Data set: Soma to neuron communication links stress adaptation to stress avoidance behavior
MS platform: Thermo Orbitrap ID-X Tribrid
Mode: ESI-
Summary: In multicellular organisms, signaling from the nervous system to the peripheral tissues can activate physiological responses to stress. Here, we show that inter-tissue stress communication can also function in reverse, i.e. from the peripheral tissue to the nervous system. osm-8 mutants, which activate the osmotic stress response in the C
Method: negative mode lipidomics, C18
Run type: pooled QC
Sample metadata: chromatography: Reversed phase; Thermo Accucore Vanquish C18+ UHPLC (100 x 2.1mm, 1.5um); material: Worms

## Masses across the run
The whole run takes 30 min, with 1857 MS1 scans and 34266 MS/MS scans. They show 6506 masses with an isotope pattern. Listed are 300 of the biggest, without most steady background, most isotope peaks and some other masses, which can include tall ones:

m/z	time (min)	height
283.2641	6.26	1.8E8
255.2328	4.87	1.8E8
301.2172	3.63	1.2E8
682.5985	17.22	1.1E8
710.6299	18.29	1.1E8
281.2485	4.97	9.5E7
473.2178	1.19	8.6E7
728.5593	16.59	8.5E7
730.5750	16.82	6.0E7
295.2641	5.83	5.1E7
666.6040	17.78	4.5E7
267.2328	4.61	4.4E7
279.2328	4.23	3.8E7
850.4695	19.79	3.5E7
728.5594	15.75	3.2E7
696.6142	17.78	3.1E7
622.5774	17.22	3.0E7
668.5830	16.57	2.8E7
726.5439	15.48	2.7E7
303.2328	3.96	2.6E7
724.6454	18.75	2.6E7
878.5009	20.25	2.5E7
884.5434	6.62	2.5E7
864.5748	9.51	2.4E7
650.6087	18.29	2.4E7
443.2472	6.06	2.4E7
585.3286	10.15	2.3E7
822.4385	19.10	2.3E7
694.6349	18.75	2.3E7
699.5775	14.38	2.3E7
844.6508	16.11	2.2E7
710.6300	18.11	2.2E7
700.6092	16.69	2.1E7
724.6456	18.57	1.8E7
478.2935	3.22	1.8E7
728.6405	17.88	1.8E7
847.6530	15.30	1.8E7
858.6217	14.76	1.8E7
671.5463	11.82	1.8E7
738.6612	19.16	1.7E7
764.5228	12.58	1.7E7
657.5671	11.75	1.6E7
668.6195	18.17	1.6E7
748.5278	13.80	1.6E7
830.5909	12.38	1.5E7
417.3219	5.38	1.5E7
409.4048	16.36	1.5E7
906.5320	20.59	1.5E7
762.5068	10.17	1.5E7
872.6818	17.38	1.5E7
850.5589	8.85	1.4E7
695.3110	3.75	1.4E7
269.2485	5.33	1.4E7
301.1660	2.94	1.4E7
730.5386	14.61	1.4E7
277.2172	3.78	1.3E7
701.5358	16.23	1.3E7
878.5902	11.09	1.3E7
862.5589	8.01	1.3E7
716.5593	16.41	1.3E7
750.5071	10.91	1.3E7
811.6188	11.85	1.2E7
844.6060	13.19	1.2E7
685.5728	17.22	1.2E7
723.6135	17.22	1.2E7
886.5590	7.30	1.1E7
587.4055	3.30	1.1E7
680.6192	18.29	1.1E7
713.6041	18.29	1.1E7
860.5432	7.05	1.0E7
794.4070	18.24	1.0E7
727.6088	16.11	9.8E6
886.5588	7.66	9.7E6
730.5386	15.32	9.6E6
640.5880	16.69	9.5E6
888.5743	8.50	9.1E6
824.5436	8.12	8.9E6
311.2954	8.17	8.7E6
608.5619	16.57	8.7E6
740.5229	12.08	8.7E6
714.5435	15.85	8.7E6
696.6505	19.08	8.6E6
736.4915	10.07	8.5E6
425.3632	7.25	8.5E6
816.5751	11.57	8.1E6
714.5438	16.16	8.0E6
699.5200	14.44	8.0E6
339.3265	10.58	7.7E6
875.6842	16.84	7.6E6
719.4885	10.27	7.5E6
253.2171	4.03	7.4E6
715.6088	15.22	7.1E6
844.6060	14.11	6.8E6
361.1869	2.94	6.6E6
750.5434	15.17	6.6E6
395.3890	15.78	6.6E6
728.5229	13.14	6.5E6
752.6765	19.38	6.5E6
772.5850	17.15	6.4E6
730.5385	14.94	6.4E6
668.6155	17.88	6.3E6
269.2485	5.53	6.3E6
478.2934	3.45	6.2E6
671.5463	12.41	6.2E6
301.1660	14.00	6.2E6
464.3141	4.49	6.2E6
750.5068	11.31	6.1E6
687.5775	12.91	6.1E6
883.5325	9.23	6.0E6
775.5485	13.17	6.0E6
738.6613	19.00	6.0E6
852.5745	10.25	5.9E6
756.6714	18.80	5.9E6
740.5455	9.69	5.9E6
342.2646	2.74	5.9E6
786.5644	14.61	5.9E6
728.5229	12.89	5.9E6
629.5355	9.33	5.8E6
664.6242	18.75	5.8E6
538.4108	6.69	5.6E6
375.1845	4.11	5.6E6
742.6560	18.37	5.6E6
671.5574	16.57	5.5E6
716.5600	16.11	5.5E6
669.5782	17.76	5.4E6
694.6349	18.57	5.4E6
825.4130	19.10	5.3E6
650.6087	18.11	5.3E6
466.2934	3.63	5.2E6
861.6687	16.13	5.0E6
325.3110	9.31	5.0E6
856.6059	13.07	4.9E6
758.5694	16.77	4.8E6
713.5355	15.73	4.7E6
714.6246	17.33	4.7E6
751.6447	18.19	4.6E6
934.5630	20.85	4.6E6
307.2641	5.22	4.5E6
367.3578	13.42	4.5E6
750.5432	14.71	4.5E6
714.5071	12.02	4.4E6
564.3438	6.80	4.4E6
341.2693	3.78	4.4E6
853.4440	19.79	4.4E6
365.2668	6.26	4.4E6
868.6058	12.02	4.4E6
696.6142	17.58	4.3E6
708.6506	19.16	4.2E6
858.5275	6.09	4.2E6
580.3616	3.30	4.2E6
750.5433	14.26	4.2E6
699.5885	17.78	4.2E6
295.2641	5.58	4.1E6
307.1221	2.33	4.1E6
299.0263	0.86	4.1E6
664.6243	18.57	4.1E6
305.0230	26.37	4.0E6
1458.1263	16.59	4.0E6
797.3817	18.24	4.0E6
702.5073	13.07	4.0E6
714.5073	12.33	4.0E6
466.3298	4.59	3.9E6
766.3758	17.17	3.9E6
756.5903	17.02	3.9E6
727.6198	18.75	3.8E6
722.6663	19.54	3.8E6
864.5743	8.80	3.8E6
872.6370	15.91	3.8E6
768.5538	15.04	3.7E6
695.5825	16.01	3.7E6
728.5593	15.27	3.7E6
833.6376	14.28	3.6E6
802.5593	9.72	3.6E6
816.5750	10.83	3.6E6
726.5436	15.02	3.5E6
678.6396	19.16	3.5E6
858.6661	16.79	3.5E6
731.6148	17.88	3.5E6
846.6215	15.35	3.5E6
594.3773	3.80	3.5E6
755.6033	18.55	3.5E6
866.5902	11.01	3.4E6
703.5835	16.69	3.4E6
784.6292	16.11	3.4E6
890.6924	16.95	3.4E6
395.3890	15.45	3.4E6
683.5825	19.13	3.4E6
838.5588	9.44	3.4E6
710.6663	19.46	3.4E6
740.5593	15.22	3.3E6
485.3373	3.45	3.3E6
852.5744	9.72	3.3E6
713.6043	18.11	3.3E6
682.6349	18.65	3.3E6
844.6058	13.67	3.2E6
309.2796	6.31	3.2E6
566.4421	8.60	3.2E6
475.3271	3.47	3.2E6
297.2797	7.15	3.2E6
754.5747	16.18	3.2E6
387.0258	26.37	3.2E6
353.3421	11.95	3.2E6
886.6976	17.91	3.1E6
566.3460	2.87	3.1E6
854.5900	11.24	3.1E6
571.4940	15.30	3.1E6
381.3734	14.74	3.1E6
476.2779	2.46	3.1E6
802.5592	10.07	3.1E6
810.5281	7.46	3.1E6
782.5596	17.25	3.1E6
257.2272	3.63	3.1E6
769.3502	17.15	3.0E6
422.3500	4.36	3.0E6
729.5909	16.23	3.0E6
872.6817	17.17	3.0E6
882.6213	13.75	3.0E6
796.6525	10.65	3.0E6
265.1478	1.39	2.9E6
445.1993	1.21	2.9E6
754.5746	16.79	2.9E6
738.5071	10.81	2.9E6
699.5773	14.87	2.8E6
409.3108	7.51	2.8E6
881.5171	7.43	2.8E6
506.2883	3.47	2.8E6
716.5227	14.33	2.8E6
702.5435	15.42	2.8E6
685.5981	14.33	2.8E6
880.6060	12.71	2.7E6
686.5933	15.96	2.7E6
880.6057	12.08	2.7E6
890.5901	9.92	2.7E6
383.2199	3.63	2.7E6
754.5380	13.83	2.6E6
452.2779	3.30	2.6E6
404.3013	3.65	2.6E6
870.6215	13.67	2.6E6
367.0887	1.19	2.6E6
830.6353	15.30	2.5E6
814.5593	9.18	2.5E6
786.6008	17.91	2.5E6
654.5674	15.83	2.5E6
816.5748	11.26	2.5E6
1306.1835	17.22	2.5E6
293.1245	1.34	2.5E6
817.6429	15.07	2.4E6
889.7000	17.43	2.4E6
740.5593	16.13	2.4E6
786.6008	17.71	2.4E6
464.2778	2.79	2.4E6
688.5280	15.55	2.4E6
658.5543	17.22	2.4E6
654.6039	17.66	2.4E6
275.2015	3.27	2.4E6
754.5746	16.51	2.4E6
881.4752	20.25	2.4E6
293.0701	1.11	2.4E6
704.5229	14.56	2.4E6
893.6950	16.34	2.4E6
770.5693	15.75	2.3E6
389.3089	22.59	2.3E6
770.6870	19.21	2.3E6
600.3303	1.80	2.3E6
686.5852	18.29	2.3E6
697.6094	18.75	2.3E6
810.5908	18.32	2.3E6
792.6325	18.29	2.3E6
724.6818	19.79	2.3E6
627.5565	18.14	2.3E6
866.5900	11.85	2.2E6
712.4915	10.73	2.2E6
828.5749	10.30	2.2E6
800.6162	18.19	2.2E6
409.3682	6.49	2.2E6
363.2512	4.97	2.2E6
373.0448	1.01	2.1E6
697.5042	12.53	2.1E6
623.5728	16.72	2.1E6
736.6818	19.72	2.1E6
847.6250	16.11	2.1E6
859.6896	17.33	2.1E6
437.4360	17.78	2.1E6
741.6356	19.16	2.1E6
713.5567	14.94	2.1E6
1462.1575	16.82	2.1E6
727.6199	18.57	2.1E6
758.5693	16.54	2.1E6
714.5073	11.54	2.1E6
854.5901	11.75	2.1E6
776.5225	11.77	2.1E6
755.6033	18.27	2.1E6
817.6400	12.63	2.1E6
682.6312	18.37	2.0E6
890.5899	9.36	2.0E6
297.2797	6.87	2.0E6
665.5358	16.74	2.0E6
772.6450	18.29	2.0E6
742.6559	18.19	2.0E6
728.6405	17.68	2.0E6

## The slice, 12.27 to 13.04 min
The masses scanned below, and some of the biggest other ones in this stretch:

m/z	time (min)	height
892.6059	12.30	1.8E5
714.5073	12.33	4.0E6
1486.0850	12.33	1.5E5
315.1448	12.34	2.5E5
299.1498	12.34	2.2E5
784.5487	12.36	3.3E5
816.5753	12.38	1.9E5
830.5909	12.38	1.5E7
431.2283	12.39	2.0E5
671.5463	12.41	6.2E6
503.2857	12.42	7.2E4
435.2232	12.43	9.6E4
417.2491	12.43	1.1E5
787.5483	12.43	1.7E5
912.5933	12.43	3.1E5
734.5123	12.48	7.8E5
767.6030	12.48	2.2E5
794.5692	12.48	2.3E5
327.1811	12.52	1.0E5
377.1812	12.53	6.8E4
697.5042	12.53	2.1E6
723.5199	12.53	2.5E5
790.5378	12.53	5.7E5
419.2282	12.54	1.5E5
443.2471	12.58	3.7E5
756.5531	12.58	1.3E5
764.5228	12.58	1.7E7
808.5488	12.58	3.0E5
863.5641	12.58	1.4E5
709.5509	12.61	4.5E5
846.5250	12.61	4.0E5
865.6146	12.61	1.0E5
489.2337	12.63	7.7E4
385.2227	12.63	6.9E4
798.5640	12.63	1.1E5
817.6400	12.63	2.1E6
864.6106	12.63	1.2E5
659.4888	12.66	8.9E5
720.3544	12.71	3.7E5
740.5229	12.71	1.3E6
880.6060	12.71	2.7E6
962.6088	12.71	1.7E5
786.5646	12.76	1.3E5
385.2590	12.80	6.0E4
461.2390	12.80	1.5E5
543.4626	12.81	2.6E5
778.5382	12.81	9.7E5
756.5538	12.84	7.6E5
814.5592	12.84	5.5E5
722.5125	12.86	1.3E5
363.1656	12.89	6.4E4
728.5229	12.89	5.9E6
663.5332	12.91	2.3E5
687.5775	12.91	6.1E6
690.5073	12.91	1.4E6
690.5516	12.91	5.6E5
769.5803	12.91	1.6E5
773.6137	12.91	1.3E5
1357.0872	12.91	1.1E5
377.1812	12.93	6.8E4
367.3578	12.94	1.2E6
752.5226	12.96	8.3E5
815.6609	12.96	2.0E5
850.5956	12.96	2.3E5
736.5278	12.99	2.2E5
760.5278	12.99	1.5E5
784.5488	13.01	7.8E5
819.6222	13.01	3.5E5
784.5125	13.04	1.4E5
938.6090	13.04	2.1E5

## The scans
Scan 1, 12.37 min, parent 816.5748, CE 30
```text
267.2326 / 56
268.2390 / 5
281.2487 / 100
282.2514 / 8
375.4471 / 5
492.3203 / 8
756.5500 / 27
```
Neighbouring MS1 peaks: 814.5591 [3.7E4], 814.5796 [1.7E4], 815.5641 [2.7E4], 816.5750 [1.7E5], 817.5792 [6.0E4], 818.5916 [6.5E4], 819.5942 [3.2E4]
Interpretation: Composition C44H83NO10P-; not identified further. (p = 0.99). Likely class: Glycerophospholipids.
Annotated peaks: 281.2487 = C18H33O2-; 267.2326 = C17H31O2-

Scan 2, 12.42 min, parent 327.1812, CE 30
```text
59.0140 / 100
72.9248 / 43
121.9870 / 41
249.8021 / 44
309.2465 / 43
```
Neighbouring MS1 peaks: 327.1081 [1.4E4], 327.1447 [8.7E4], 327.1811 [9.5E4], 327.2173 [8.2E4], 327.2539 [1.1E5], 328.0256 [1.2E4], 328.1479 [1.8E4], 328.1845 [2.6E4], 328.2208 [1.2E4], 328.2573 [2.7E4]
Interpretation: Composition C17H27O6-; not identified further. This scan alone may not settle the call. The spectrum may be mixed.

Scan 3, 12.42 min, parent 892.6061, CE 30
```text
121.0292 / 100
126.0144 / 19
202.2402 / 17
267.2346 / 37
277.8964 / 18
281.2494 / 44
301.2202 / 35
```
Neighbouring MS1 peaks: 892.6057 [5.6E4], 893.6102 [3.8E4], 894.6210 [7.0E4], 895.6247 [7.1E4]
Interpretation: Tentatively the lipid PC 40:6 (C48H84NO8P, [M+CH3COO]-). This scan alone may not settle the call. (p = 0.52).
Annotated peaks: 281.2494 = C18H33O2-; 121.0292 = C7H5O2-

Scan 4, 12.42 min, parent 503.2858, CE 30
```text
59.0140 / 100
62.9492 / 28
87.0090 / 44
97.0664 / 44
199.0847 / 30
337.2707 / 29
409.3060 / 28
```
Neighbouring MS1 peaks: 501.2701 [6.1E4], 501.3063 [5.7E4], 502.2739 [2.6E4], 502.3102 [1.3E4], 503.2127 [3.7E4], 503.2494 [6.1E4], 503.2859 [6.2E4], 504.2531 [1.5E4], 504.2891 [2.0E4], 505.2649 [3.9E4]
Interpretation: Tentative composition C25H43O10-. Another ion of the same compound would help confirm this. (p = 0.75) The spectrum may be mixed.
Annotated peaks: 97.0664 = C6H9O-; 87.0090 = C3H3O3-; 59.0140 = C2H3O2-

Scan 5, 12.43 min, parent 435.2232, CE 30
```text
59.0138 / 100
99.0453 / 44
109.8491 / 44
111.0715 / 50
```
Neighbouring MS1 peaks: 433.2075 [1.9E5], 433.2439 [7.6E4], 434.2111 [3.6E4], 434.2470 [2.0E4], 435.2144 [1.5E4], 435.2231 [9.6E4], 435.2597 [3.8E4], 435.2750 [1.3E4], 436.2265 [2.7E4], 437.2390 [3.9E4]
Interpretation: Composition C20H35O10-; not identified further. This scan alone may not settle the call. (p = 0.91).
Annotated peaks: 99.0453 = C5H7O2-; 59.0138 = C2H3O2-

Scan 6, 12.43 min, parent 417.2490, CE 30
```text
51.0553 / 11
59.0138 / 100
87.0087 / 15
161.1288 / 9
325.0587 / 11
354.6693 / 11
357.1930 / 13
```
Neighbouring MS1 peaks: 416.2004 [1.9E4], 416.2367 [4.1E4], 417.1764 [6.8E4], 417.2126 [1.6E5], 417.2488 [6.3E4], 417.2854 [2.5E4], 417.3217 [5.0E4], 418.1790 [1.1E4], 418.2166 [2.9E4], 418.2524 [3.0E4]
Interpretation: Composition C21H37O8-; not identified further. This scan alone may not settle the call. (p = 0.97) The spectrum may be mixed.
Annotated peaks: 87.0087 = C3H3O3-; 59.0138 = C2H3O2-

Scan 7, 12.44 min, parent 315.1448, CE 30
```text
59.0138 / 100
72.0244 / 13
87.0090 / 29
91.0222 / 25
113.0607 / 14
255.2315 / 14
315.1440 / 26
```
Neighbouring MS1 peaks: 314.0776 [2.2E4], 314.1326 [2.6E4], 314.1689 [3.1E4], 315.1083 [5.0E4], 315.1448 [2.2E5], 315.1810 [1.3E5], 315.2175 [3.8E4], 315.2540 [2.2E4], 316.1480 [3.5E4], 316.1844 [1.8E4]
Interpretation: Tentative composition C15H23O7-. This scan alone may not settle the call. (p = 0.90) The spectrum may be mixed.
Annotated peaks: 315.1440 = precursor; 113.0607 = C6H9O2-; 87.0090 = C3H3O3-; 59.0138 = C2H3O2-

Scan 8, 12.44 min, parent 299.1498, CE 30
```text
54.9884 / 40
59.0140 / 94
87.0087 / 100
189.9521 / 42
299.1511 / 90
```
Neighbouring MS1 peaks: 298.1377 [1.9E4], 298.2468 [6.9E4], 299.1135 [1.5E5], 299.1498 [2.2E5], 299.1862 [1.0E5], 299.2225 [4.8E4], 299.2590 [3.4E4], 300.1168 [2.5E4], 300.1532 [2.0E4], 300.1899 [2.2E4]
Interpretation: Composition C15H23O6-; not identified further. This scan alone may not settle the call. (p = 0.95) The spectrum may be mixed.
Annotated peaks: 299.1511 = precursor; 87.0087 = C3H3O3-; 59.0140 = C2H3O2-

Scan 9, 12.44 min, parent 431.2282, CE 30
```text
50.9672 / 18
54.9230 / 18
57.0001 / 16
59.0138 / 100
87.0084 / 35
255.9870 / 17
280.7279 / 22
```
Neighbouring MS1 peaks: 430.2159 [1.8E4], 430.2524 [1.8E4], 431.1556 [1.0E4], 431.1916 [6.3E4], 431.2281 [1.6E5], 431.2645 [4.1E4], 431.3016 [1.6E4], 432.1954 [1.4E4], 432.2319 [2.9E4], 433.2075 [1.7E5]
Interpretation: Composition C21H35O9-; not identified further. This scan alone may not settle the call. (p = 0.98).
Annotated peaks: 87.0084 = C3H3O3-; 59.0138 = C2H3O2-

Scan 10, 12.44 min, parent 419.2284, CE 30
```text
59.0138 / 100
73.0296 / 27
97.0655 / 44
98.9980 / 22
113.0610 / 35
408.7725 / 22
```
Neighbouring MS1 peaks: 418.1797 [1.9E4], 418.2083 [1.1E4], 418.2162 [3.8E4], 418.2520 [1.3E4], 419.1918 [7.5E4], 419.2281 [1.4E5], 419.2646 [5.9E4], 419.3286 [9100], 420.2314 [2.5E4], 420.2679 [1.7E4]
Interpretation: Tentative composition C20H35O9-. (p = 0.70).
Annotated peaks: 113.0610 = C6H9O2-; 97.0655 = C6H9O-; 73.0296 = C3H5O2-; 59.0138 = C2H3O2-

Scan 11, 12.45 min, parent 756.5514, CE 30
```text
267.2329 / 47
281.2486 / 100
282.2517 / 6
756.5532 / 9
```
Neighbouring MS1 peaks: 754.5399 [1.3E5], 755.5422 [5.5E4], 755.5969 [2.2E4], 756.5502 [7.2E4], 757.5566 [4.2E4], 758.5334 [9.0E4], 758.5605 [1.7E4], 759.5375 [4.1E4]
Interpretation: Composition C42H79NO8P-; not identified further. (p = 1.00). Likely class: Glycerophospholipids.
Annotated peaks: 756.5532 = precursor; 281.2486 = C18H33O2-; 267.2329 = C17H31O2-

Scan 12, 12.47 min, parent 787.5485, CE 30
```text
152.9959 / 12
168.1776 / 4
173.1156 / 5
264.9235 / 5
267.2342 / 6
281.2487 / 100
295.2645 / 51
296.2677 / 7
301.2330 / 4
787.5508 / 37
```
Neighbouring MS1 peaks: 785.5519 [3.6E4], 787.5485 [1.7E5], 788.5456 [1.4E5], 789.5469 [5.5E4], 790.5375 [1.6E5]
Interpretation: PG 18:1_19:1, C43H81O10P, [M-H]-; phosphatidylglycerol (or its isomer BMP) by its class-specific fragments. Chain lengths come from the fragments; sn-positions and double-bond positions are open.
Annotated peaks: 787.5508 = precursor; 295.2645 = C19H35O2-; 281.2487 = C18H33O2-; 152.9959 = C3H6O5P-

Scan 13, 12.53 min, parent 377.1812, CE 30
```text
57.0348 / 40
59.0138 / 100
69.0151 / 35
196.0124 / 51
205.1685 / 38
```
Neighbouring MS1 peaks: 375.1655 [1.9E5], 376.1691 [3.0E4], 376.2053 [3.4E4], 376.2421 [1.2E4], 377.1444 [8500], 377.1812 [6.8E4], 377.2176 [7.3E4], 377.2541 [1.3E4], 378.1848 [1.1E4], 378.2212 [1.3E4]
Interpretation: Composition C17H29O9-; not identified further. (p = 0.90).
Annotated peaks: 59.0138 = C2H3O2-; 57.0348 = C3H5O-

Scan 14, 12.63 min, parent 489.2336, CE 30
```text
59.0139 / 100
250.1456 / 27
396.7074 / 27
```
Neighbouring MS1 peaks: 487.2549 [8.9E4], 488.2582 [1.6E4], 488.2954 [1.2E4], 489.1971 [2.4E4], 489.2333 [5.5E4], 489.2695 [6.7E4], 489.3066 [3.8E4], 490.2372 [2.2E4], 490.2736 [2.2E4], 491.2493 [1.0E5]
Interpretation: Tentative composition C23H37O11-. This scan alone may not settle the call. (p = 0.73) The spectrum may be mixed.
Annotated peaks: 59.0139 = C2H3O2-

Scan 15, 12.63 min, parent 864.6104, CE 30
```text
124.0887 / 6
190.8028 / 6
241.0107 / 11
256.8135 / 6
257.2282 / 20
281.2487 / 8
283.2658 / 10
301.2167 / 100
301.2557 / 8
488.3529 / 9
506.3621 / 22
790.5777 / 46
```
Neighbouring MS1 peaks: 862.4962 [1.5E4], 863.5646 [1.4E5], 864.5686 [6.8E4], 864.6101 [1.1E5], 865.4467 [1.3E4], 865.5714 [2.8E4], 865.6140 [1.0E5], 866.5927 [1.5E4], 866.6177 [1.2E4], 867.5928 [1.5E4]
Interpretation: Tentative composition C49H87NO9P-.
Annotated peaks: 790.5777 = C46H81NO7P-; 506.3621 = C26H53NO6P-; 301.2167 = C20H29O2-; 281.2487 = C18H33O2-; 257.2282 = C19H29-

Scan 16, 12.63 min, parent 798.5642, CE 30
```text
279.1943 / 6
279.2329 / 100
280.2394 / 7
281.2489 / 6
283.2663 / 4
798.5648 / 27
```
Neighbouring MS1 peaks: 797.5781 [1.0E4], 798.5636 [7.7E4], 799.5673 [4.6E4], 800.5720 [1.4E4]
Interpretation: Tentative composition C44H81NO9P-. (p = 0.62).
Structure candidates for C44H82NO9P [M-H]-, most likely first: CCCCCC=CCC=CCCCCCCCC(=O)OCC(COP(=O)(O)OCCNC(=O)CCCCCCCCCCCCCCCCC)OC(=O)CC 0.13; CCCCCCC=CC=CCCCCCCCC(=O)OC(COC(=O)CC)COP(=O)(O)OCCNC(=O)CCCCCCCCCCCCCCCCC 0.07; CCCCCC=CCC=CCCCCCCCC(=O)OCC(COP(=O)(O)OCCNC(=O)CCCCC)OC(=O)CCCCCCCCCCCCCC 0.07; CCCCCC=CCC=CCCCCCCCC(=O)OCC(COP(=O)(O)OCCNC(=O)CCCCCCC)OC(=O)CCCCCCCCCCCC 0.06; something else 0.67
Annotated peaks: 798.5648 = precursor; 281.2489 = C18H33O2-; 279.2329 = C18H31O2-

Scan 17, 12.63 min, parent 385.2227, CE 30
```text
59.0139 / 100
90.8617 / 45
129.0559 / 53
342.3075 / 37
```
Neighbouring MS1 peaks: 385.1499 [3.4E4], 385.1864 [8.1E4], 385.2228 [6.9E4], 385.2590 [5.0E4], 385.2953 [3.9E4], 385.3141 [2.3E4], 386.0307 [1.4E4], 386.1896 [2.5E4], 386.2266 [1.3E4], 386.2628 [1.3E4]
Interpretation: Composition C20H33O7-; not identified further. (p = 0.93).
Annotated peaks: 129.0559 = C6H9O3-; 59.0139 = C2H3O2-

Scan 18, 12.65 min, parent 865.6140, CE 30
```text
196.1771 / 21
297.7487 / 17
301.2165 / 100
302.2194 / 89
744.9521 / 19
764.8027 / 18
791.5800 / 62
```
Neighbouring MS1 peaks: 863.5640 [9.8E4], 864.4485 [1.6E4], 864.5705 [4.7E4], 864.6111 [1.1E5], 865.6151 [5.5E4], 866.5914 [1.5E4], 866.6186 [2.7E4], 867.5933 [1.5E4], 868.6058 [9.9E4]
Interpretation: Tentative composition C49H87NO9P-. The selected precursor is its M+1 isotope peak.

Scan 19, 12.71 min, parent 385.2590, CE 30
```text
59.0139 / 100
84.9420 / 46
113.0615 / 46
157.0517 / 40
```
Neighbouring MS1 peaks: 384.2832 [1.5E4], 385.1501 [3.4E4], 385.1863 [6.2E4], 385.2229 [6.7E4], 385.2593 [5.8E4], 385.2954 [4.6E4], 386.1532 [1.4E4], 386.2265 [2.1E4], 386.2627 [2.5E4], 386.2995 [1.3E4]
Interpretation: Composition C21H37O6-; not identified further. (p = 0.93).
Annotated peaks: 113.0615 = C6H9O2-; 59.0139 = C2H3O2-

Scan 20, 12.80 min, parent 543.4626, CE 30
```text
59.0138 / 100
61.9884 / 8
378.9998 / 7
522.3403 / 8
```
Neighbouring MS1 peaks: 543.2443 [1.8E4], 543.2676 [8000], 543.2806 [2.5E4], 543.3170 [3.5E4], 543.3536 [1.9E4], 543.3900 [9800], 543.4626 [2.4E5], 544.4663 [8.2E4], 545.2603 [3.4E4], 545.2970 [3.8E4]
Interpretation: Composition C32H63O6-; not identified further. (p = 0.90).
Annotated peaks: 59.0138 = C2H3O2-

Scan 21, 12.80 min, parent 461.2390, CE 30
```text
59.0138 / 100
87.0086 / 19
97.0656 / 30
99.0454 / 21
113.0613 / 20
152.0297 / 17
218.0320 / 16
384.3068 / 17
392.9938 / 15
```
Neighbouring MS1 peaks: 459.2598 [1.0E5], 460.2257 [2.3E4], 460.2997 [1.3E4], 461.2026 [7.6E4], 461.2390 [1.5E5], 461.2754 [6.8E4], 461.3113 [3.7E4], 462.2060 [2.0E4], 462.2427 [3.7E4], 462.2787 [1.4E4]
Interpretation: Composition C22H37O10-; not identified further. (p = 0.96).
Annotated peaks: 113.0613 = C6H9O2-; 99.0454 = C5H7O2-; 97.0656 = C6H9O-; 87.0086 = C3H3O3-; 59.0138 = C2H3O2-

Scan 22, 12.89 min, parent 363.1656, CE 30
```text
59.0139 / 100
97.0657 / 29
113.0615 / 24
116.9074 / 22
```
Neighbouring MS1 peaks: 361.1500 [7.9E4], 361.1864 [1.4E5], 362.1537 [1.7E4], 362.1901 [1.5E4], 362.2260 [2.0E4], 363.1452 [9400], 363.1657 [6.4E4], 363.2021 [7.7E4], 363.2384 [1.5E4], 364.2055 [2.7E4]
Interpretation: Composition C16H27O9-; not identified further. (p = 0.92).
Annotated peaks: 113.0615 = C6H9O2-; 97.0657 = C6H9O-; 59.0139 = C2H3O2-

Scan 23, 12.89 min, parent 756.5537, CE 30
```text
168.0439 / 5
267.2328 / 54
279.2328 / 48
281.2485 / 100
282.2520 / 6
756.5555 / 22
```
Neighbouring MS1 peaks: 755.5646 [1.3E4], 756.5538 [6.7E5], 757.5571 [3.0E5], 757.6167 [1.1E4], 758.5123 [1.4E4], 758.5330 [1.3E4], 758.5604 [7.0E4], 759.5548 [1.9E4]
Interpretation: Likely formula C42H80NO8P ([M-H]-, ion C42H79NO8P-). (p = 0.98). Likely class: Glycerophospholipids.
Annotated peaks: 756.5555 = precursor; 281.2485 = C18H33O2-; 279.2328 = C18H31O2-; 267.2328 = C17H31O2-; 168.0439 = C4H11NO4P-

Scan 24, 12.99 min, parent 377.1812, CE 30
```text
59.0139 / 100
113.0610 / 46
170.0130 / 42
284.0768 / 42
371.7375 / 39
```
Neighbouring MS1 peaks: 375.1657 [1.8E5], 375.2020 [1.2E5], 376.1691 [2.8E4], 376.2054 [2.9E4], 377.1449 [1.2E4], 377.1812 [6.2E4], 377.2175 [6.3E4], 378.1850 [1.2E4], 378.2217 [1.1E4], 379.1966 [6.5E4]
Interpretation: Composition C17H29O9-; not identified further. (p = 0.90).
Annotated peaks: 113.0610 = C6H9O2-; 59.0139 = C2H3O2-

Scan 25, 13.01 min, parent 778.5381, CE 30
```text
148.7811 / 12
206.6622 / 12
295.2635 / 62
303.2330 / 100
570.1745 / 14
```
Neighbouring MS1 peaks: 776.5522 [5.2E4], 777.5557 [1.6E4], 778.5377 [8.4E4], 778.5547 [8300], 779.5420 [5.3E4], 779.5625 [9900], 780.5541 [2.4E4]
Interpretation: Appears at about the same time as scan 23, and together they fit one molecule, C42H80NO8P, as [M-H]- there and [M+Na-2H]- here. Without that clue: Composition C44H77NO8P-; not identified further. (p = 0.94). Likely class: Glycerophospholipids.
Annotated peaks: 303.2330 = C20H31O2-; 295.2635 = C19H35O2-

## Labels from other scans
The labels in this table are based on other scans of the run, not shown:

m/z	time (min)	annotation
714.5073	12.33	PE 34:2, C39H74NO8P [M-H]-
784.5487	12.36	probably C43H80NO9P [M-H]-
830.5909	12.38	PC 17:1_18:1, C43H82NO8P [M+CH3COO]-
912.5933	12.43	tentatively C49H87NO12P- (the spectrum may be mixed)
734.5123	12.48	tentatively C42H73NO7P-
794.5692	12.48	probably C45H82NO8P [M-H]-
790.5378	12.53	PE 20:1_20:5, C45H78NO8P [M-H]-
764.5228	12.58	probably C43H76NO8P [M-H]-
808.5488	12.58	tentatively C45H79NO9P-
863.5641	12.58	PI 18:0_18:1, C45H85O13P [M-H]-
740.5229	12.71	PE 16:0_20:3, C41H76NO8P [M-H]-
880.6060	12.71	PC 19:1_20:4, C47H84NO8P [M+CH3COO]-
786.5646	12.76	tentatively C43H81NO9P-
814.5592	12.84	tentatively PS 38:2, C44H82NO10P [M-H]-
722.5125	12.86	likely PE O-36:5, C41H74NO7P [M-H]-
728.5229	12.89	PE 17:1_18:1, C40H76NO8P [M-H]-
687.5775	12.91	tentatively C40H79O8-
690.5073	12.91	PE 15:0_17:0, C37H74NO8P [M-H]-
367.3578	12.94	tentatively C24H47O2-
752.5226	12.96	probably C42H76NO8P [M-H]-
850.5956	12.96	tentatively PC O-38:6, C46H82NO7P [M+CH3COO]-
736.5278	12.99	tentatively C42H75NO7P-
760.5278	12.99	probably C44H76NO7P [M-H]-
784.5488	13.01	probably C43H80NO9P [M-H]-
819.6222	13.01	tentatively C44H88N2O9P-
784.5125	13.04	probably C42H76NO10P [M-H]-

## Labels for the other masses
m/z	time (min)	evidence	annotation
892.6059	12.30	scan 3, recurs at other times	tentatively PC 40:6, C48H84NO8P [M+CH3COO]- (perhaps background, or a peak's tail)
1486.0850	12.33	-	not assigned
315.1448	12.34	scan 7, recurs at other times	tentatively C15H23O7- (the spectrum may be mixed) (perhaps background, or a peak's tail)
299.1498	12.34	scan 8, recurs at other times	probably C15H23O6- (the spectrum may be mixed) (perhaps background, or a peak's tail)
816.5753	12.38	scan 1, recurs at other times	C44H83NO10P- (perhaps background, or a peak's tail)
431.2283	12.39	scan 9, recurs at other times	probably C21H35O9- (perhaps background, or a peak's tail)
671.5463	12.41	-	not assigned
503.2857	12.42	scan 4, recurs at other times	tentatively C25H43O10- (the spectrum may be mixed) (perhaps background, or a peak's tail)
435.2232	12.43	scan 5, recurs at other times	probably C20H35O10- (perhaps background, or a peak's tail)
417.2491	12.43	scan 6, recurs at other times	probably C21H37O8- (the spectrum may be mixed) (perhaps background, or a peak's tail)
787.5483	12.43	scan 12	PG 18:1_19:1 or its isomer BMP, C43H81O10P [M-H]-
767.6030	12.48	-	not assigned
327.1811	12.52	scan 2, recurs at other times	probably C17H27O6- (the spectrum may be mixed) (perhaps background, or a peak's tail)
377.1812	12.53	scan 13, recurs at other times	C17H29O9- (perhaps background, or a peak's tail)
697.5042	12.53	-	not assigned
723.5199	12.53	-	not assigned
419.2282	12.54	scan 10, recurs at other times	tentatively C20H35O9- (perhaps background, or a peak's tail)
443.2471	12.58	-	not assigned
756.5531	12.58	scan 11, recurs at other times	C42H79NO8P- (perhaps background, or a peak's tail)
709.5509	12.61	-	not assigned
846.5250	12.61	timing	probably [M-H+CH3COONa]- of the molecule that gives 764.5228 (C43H76NO8P)
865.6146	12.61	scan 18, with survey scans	probably an isotope peak of 864.6106
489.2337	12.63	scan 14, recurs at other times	tentatively C23H37O11- (the spectrum may be mixed) (perhaps background, or a peak's tail)
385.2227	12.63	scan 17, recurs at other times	C20H33O7- (perhaps background, or a peak's tail)
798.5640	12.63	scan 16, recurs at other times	tentatively C44H81NO9P- (perhaps background, or a peak's tail)
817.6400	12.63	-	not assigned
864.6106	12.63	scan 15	tentatively C49H87NO9P-
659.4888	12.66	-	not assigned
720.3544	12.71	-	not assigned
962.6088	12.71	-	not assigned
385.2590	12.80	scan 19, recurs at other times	C21H37O6- (perhaps background, or a peak's tail)
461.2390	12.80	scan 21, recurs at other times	C22H37O10- (perhaps background, or a peak's tail)
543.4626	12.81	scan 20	C32H63O6-
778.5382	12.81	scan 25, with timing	C44H77NO8P-, though it may just be [M+Na-2H]- of the molecule that gives 756.5538 (C42H80NO8P)
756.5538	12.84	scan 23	probably C42H80NO8P [M-H]-
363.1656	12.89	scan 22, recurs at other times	C16H27O9- (perhaps background, or a peak's tail)
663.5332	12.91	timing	probably [M+Cl]- of the molecule that gives 687.5775 (tentatively C38H76O6)
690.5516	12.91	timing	probably [M+NO3]- of the molecule that gives 687.5775 (tentatively C38H76O6)
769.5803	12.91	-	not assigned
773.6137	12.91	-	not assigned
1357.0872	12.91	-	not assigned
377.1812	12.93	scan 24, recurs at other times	C17H29O9- (perhaps background, or a peak's tail)
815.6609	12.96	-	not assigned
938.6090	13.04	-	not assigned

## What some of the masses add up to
- At 12.58 min, 2 masses probably come from one molecule, C43H76NO8P: 764.5228 [M-H]- and 846.5250 [M-H+CH3COONa]-.
- At 12.91 min, 3 masses probably come from one molecule, C38H76O6: 687.5775 [M+CH3COO]-, 663.5332 [M+Cl]- and 690.5516 [M+NO3]-.